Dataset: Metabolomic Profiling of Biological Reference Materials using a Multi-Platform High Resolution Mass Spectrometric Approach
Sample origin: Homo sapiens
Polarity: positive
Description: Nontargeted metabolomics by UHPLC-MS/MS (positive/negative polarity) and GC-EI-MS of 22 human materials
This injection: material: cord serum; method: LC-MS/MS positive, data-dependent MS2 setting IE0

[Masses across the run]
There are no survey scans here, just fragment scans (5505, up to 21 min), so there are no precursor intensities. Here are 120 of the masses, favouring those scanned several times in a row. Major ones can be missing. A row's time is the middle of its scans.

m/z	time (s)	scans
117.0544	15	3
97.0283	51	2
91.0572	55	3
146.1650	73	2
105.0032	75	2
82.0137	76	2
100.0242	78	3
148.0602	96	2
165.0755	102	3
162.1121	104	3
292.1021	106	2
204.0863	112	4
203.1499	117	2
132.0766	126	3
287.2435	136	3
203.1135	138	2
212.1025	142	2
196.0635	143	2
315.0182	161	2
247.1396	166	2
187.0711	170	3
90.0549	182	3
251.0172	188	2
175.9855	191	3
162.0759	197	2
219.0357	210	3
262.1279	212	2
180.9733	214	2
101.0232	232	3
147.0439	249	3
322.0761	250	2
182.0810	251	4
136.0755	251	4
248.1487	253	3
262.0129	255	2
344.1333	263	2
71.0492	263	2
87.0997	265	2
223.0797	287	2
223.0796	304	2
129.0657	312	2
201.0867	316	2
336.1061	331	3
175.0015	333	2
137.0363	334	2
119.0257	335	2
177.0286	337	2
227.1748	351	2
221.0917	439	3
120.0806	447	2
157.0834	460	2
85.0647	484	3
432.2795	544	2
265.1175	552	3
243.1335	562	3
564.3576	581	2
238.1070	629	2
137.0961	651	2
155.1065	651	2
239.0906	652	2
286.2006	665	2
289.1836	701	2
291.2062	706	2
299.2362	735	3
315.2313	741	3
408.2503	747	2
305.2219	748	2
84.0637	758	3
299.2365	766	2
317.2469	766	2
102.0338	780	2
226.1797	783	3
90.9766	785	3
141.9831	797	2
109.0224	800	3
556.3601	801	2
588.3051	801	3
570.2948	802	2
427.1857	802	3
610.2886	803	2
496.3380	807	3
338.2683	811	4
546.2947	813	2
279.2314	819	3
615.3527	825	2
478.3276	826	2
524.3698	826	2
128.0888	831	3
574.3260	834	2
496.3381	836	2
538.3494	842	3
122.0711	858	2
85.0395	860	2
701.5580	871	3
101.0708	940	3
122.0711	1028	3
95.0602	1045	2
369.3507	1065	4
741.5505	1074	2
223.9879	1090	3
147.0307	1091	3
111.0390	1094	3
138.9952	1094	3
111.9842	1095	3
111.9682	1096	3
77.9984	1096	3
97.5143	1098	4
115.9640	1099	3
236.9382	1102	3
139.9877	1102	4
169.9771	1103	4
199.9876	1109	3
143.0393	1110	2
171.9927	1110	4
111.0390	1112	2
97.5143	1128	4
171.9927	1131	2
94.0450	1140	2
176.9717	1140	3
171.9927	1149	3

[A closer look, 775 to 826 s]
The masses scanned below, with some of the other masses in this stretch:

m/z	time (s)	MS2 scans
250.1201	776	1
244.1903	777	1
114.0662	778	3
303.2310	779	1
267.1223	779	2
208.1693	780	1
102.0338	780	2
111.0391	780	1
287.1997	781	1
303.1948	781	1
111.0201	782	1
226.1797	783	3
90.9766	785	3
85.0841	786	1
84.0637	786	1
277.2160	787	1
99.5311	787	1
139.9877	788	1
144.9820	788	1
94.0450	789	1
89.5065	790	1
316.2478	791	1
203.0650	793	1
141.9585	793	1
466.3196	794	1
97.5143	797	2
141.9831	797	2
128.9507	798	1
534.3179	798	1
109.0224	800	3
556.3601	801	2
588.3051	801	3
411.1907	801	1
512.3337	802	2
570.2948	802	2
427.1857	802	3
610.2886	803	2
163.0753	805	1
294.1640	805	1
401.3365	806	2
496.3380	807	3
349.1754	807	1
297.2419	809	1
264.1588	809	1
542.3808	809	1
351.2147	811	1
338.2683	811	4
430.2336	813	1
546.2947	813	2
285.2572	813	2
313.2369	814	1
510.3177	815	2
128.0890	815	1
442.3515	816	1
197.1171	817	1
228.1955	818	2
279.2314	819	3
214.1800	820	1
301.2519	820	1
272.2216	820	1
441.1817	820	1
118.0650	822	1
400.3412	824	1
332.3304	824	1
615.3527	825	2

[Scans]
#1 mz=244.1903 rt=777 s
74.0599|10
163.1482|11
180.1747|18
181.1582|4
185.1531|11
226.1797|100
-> Likely formula C13H25NO3 ([M+H]+, ion C13H26NO3+).
Peak formulas, by exact mass: m/z 74.0599 C3H8NO+ loss of C10H18O2 | m/z 163.1482 C12H19+ | m/z 180.1747 C12H22N+ loss of CH2O2 + H2O | m/z 181.1582 C12H21O+ loss of CH5NO2 | m/z 185.1531 C11H21O2+ loss of C2H5NO | m/z 226.1797 C13H24NO2+ loss of H2O
Ranked candidates for C13H25NO3 [M+H]+: 13-amino-13-oxotridecanoic acid, NC(=O)CCCCCCCCCCCC(=O)O (in silico): 0.08 | N-Undecanoylglycine, CCCCCCCCCCC(=O)NCC(=O)O: 0.05 | NCCCC(=O)CCCCCCCCC(=O)O (in silico): 0.04 | not listed: 0.83

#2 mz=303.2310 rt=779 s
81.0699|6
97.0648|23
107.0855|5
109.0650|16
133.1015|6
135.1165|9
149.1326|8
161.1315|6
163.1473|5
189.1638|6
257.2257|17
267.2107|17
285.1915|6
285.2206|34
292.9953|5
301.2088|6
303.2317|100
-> Composition C20H31O2+; not identified further. Class: Steroids and steroid derivatives.
Peak formulas, by exact mass: m/z 81.0699 C6H9+ | m/z 97.0648 C6H9O+ | m/z 107.0855 C8H11+ loss of C12H20O2 | m/z 109.0650 C7H9O+ loss of C13H22O | m/z 133.1015 C10H13+ loss of C10H18O2 | m/z 135.1165 C10H15+ loss of C10H16O2 | m/z 149.1326 C11H17+ loss of C9H14O2 | m/z 161.1315 C12H17+ loss of C8H14O2 | m/z 163.1473 C12H19+ loss of C8H12O2 | m/z 189.1638 C14H21+ loss of C6H10O2 | m/z 257.2257 C19H29+ loss of CH2O2 | m/z 267.2107 C20H27+ loss of 2 H2O | m/z 285.2206 C20H29O+ loss of H2O | m/z 303.2317 C20H31O2+ (precursor)

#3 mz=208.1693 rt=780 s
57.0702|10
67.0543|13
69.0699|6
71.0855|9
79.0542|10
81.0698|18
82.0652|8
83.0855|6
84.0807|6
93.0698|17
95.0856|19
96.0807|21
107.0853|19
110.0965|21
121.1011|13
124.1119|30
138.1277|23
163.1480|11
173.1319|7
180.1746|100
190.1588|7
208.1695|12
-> Composition C13H22NO+; not identified further.
Peak formulas, by exact mass: m/z 57.0702 C4H9+ loss of C9H13NO | m/z 67.0543 C5H7+ loss of C8H15NO | m/z 69.0699 C5H9+ loss of C8H13NO | m/z 71.0855 C5H11+ loss of C8H11NO | m/z 79.0542 C6H7+ loss of C7H15NO | m/z 81.0698 C6H9+ loss of C7H13NO | m/z 82.0652 C5H8N+ loss of C8H14O | m/z 83.0855 C6H11+ loss of C7H11NO | m/z 84.0807 C5H10N+ loss of C8H12O | m/z 93.0698 C7H9+ loss of C6H13NO | m/z 95.0856 C7H11+ loss of C6H11NO | m/z 96.0807 C6H10N+ loss of C7H12O | m/z 107.0853 C8H11+ loss of C5H11NO | m/z 110.0965 C7H12N+ loss of C6H10O | m/z 121.1011 C9H13+ loss of C4H9NO | m/z 124.1119 C8H14N+ loss of C5H8O | m/z 138.1277 C9H16N+ loss of C4H6O | m/z 163.1480 C12H19+ loss of CH3NO | m/z 173.1319 C13H17+ loss of H2O + NH3 | m/z 180.1746 C12H22N+ loss of CO | m/z 190.1588 C13H20N+ loss of H2O | m/z 208.1695 C13H22NO+ (precursor)

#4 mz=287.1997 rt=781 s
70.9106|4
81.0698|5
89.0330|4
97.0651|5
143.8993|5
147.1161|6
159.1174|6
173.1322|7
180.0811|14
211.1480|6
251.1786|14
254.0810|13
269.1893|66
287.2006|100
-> Likely formula C19H26O2 ([M+H]+, ion C19H27O2+).
Peak formulas, by exact mass: m/z 81.0698 C6H9+ | m/z 97.0651 C6H9O+ loss of C13H18O | m/z 147.1161 C11H15+ loss of C8H12O2 | m/z 159.1174 C12H15+ loss of C7H12O2 | m/z 173.1322 C13H17+ loss of C6H10O2 | m/z 211.1480 C16H19+ loss of C3H8O2 | m/z 251.1786 C19H23+ loss of 2 H2O | m/z 269.1893 C19H25O+ loss of H2O | m/z 287.2006 C19H27O2+ (precursor)
Ranked candidates for C19H26O2 [M+H]+: CC12CCC3C(CC=C4CC(O)CCC43C)C1=CCC2=O: 0.15 | CC12CCC3C(C=CC4=CCC(O)CC43C)C1CCC2=O: 0.05 | CC12CCC3C(CC=C4CCCC(=O)C43C)C1CCC2=O: 0.05 | not listed: 0.75

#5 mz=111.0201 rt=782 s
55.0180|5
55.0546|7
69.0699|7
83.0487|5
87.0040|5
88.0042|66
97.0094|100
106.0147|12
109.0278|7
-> Small ions: 55.0180 C3H3O+.

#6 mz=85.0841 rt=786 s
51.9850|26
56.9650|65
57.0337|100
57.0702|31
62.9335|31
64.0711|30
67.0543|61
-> Composition C5H10N+; not identified further. What was isolated is the M+1 isotope of that ion.

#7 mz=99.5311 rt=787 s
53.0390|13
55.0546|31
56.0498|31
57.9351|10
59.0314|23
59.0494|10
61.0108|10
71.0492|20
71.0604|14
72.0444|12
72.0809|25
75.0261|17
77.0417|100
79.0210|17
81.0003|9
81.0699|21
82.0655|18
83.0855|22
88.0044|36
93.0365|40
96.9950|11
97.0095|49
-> Unknown.

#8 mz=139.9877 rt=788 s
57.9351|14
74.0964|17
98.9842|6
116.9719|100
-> Likely inorganic or metal-containing ion.

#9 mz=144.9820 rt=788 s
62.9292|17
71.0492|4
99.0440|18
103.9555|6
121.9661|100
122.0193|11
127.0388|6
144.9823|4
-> Likely inorganic or metal-containing ion. This scan alone may not settle the call.

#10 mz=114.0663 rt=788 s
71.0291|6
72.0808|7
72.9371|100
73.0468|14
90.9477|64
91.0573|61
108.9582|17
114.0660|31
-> Tentative composition C4H8N3O+. The call may need more than this one scan. Much of the strong signal is not assigned to this ion.

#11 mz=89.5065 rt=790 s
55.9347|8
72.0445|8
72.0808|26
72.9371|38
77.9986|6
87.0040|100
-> Unknown.

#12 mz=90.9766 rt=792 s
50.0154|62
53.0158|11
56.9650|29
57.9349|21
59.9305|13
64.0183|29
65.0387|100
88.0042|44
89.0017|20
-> Unassigned.

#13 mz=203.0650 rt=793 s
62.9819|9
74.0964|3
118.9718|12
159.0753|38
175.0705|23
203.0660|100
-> Losses from the precursor: CO to 175.0705, CO2 to 159.0753.

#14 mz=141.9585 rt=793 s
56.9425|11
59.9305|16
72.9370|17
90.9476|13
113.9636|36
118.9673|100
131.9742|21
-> Likely inorganic or metal-containing ion.

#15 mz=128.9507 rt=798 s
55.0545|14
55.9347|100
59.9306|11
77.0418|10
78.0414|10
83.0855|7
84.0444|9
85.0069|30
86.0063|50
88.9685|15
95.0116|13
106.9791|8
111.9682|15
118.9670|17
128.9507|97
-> Likely inorganic or metal-containing ion. This scan alone may not settle the call.

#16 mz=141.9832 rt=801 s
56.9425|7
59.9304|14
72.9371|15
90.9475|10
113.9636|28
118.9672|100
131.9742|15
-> Likely inorganic or metal-containing ion.

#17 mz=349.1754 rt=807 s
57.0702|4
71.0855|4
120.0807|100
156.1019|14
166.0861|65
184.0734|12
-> Likely formula C18H24N2O5 ([M+H]+, ion C18H25N2O5+).
Peak formulas, by exact mass: m/z 57.0702 C4H9+ | m/z 71.0855 C5H11+ | m/z 120.0807 C8H10N+ | m/z 156.1019 C8H14NO2+ loss of C10H11NO3 | m/z 166.0861 C9H12NO2+ loss of C9H13NO3

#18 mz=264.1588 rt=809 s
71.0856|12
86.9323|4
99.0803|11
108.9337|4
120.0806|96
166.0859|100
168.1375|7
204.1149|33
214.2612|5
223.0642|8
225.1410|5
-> Likely formula C15H21NO3 ([M+H]+, ion C15H22NO3+).
Peak formulas, by exact mass: m/z 71.0856 C5H11+ loss of C10H11NO3 | m/z 99.0803 C6H11O+ loss of C9H11NO2 | m/z 120.0806 C8H10N+ loss of C7H12O3 | m/z 166.0859 C9H12NO2+ loss of C6H10O | m/z 168.1375 C10H18NO+ loss of C5H4O2 | m/z 204.1149 C13H16O2+•
Ranked candidates for C15H21NO3 [M+H]+: Phe-C6:0, CCCCCC(=O)NC(Cc1ccccc1)C(=O)O: 0.10 | 2-(4-methylpentanoylamino)-3-phenylpropanoic acid, CC(C)CCC(=O)NC(Cc1ccccc1)C(=O)O: 0.07 | not listed: 0.83

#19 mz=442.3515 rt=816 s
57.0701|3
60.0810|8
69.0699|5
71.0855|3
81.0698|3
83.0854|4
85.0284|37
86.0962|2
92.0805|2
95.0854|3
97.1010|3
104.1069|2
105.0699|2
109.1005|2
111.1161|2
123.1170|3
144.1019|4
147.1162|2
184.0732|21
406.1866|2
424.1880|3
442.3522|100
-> [M+H]+ of CAR 18:1;O, C25H47NO5 (rule-based lipid annotation).
Peak formulas, by exact mass: m/z 57.0701 C4H9+ | m/z 60.0810 C3H10N+ | m/z 69.0699 C5H9+ | m/z 71.0855 C5H11+ | m/z 81.0698 C6H9+ | m/z 83.0854 C6H11+ | m/z 85.0284 C4H5O2+ | m/z 86.0962 C5H12N+ | m/z 95.0854 C7H11+ | m/z 97.1010 C7H13+ | m/z 104.1069 C5H14NO+ | m/z 105.0699 C8H9+ | m/z 109.1005 C8H13+ | m/z 111.1161 C8H15+ | m/z 123.1170 C9H15+ | m/z 144.1019 C7H14NO2+ | m/z 147.1162 C11H15+ | m/z 442.3522 C25H48NO5+ (precursor)

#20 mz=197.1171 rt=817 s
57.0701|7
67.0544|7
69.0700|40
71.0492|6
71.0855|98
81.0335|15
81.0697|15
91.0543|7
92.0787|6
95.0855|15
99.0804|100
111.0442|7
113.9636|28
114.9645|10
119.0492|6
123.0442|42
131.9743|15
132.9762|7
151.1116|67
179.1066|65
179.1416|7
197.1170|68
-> Likely formula C11H16O3 ([M+H]+, ion C11H17O3+).
Peak formulas, by exact mass: m/z 57.0701 C4H9+ loss of C7H8O3 | m/z 67.0544 C5H7+ loss of C6H10O3 | m/z 69.0700 C5H9+ loss of C6H8O3 | m/z 71.0492 C4H7O+ loss of C7H10O2 | m/z 71.0855 C5H11+ loss of C6H6O3 | m/z 81.0335 C5H5O+ loss of C6H12O2 | m/z 81.0697 C6H9+ loss of C5H8O3 | m/z 91.0543 C7H7+ loss of C4H10O3 | m/z 95.0855 C7H11+ loss of C4H6O3 | m/z 99.0804 C6H11O+ loss of C5H6O2 | m/z 111.0442 C6H7O2+ loss of C5H10O | m/z 119.0492 C8H7O+ | m/z 123.0442 C7H7O2+ loss of C4H10O | m/z 151.1116 C10H15O+ loss of CH2O2 | m/z 179.1066 C11H15O2+ loss of H2O | m/z 197.1170 C11H17O3+ (precursor)

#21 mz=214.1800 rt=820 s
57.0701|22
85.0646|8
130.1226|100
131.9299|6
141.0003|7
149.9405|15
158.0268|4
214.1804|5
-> Composition C12H24NO2+; not identified further.
Peak formulas, by exact mass: m/z 57.0701 C4H9+ loss of C8H15NO2 | m/z 85.0646 C5H9O+ loss of C7H15NO | m/z 130.1226 C7H16NO+ loss of C5H8O | m/z 214.1804 C12H24NO2+ (precursor)

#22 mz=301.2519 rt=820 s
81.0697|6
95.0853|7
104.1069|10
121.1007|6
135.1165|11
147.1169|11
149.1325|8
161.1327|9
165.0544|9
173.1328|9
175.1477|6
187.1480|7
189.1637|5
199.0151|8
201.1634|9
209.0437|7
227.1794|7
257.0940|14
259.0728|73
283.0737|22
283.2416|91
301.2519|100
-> Composition C21H33O+; not identified further.

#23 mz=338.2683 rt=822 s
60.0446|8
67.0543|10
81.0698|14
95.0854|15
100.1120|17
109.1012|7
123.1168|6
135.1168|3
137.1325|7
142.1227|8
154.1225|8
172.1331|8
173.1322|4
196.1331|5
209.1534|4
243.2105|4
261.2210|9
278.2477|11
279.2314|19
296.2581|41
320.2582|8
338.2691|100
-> Composition C20H36NO3+; not identified further.
Peak formulas, by exact mass: m/z 60.0446 C2H6NO+ | m/z 67.0543 C5H7+ | m/z 81.0698 C6H9+ | m/z 95.0854 C7H11+ | m/z 100.1120 C6H14N+ | m/z 109.1012 C8H13+ | m/z 123.1168 C9H15+ | m/z 135.1168 C10H15+ | m/z 137.1325 C10H17+ | m/z 142.1227 C8H16NO+ loss of C12H20O2 | m/z 154.1225 C9H16NO+ loss of C11H20O2 | m/z 172.1331 C9H18NO2+ loss of C11H18O | m/z 173.1322 C13H17+ | m/z 196.1331 C11H18NO2+ loss of C9H18O | m/z 209.1534 C13H21O2+ loss of C7H15NO | m/z 243.2105 C18H27+ | m/z 261.2210 C18H29O+ loss of C2H7NO2 | m/z 278.2477 C18H32NO+ loss of C2H4O2 | m/z 279.2314 C18H31O2+ loss of C2H5NO | m/z 296.2581 C18H34NO2+ loss of C2H2O | m/z 320.2582 C20H34NO2+ loss of H2O | m/z 338.2691 C20H36NO3+ (precursor)

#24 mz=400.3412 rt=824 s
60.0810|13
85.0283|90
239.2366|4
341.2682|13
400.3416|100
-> Composition C23H46NO4+; not identified further.
Peak formulas, by exact mass: m/z 60.0810 C3H10N+ | m/z 85.0283 C4H5O2+ | m/z 239.2366 C16H31O+ loss of C7H15NO3 | m/z 341.2682 C20H37O4+ loss of C3H9N | m/z 400.3416 C23H46NO4+ (precursor)

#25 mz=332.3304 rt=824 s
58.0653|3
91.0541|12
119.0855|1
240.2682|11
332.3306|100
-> Benzyl-dimethyl-tetradecylammonium, CCCCCCCCCCCCCC[N+](C)(C)Cc1ccccc1 or a close isomer (C23H42N, [M]+).
Peak formulas, by exact mass: m/z 58.0653 C3H8N+ | m/z 91.0541 C7H7+ | m/z 119.0855 C9H11+ | m/z 240.2682 C16H34N+ loss of C7H8 | m/z 332.3306 C23H42N+ (precursor)

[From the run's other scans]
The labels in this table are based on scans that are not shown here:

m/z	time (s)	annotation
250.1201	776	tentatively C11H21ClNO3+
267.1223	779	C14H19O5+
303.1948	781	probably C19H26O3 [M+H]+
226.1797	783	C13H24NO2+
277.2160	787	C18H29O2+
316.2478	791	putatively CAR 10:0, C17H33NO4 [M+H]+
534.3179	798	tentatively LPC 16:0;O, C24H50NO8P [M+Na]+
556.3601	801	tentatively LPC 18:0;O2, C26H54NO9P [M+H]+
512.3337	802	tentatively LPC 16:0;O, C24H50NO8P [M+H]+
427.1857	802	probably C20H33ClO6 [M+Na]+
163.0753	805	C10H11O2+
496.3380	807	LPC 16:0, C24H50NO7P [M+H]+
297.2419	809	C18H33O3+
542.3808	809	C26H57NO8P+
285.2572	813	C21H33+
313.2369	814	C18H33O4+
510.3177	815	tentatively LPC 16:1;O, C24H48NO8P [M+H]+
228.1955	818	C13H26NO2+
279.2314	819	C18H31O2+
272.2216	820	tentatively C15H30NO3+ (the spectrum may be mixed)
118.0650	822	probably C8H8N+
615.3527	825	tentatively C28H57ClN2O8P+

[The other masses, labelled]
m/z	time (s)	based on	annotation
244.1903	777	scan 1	probably C13H25NO3 [M+H]+
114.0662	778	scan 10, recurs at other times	tentatively C4H8N3O+ (the spectrum may be mixed) (perhaps background, or a peak's tail)
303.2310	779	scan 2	C20H31O2+
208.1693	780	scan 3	C13H22NO+
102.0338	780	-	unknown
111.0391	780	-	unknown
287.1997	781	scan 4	probably C19H26O2 [M+H]+
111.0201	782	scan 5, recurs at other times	unknown (perhaps background, or a peak's tail)
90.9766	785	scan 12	unknown
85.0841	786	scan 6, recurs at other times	perhaps an isotope peak of C5H10N+ (perhaps background, or a peak's tail)
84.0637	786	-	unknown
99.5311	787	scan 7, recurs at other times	unknown (perhaps background, or a peak's tail)
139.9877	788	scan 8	probably an inorganic or metal-containing ion
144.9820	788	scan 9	probably an inorganic or metal-containing ion
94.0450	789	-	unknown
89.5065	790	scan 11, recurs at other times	unknown (perhaps background, or a peak's tail)
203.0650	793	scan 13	unknown
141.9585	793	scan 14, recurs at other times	probably an inorganic or metal-containing ion (perhaps background, or a peak's tail)
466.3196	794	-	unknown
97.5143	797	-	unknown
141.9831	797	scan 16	probably an inorganic or metal-containing ion
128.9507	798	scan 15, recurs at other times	probably an inorganic or metal-containing ion (perhaps background, or a peak's tail)
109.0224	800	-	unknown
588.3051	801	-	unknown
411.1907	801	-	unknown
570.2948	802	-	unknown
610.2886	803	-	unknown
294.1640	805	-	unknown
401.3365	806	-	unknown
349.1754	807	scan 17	probably C18H24N2O5 [M+H]+
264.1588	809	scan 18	probably C15H21NO3 [M+H]+
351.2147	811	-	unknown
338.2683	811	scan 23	C20H36NO3+
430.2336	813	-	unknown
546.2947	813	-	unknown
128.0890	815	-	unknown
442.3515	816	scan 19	CAR 18:1;O, C25H47NO5 [M+H]+
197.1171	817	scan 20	probably C11H16O3 [M+H]+
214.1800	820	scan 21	C12H24NO2+
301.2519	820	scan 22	probably C21H33O+
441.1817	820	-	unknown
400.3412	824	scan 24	C23H46NO4+
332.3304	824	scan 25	Benzyl-dimethyl-tetradecylammonium or an isomer, C23H42N [M]+, usually a lab contaminant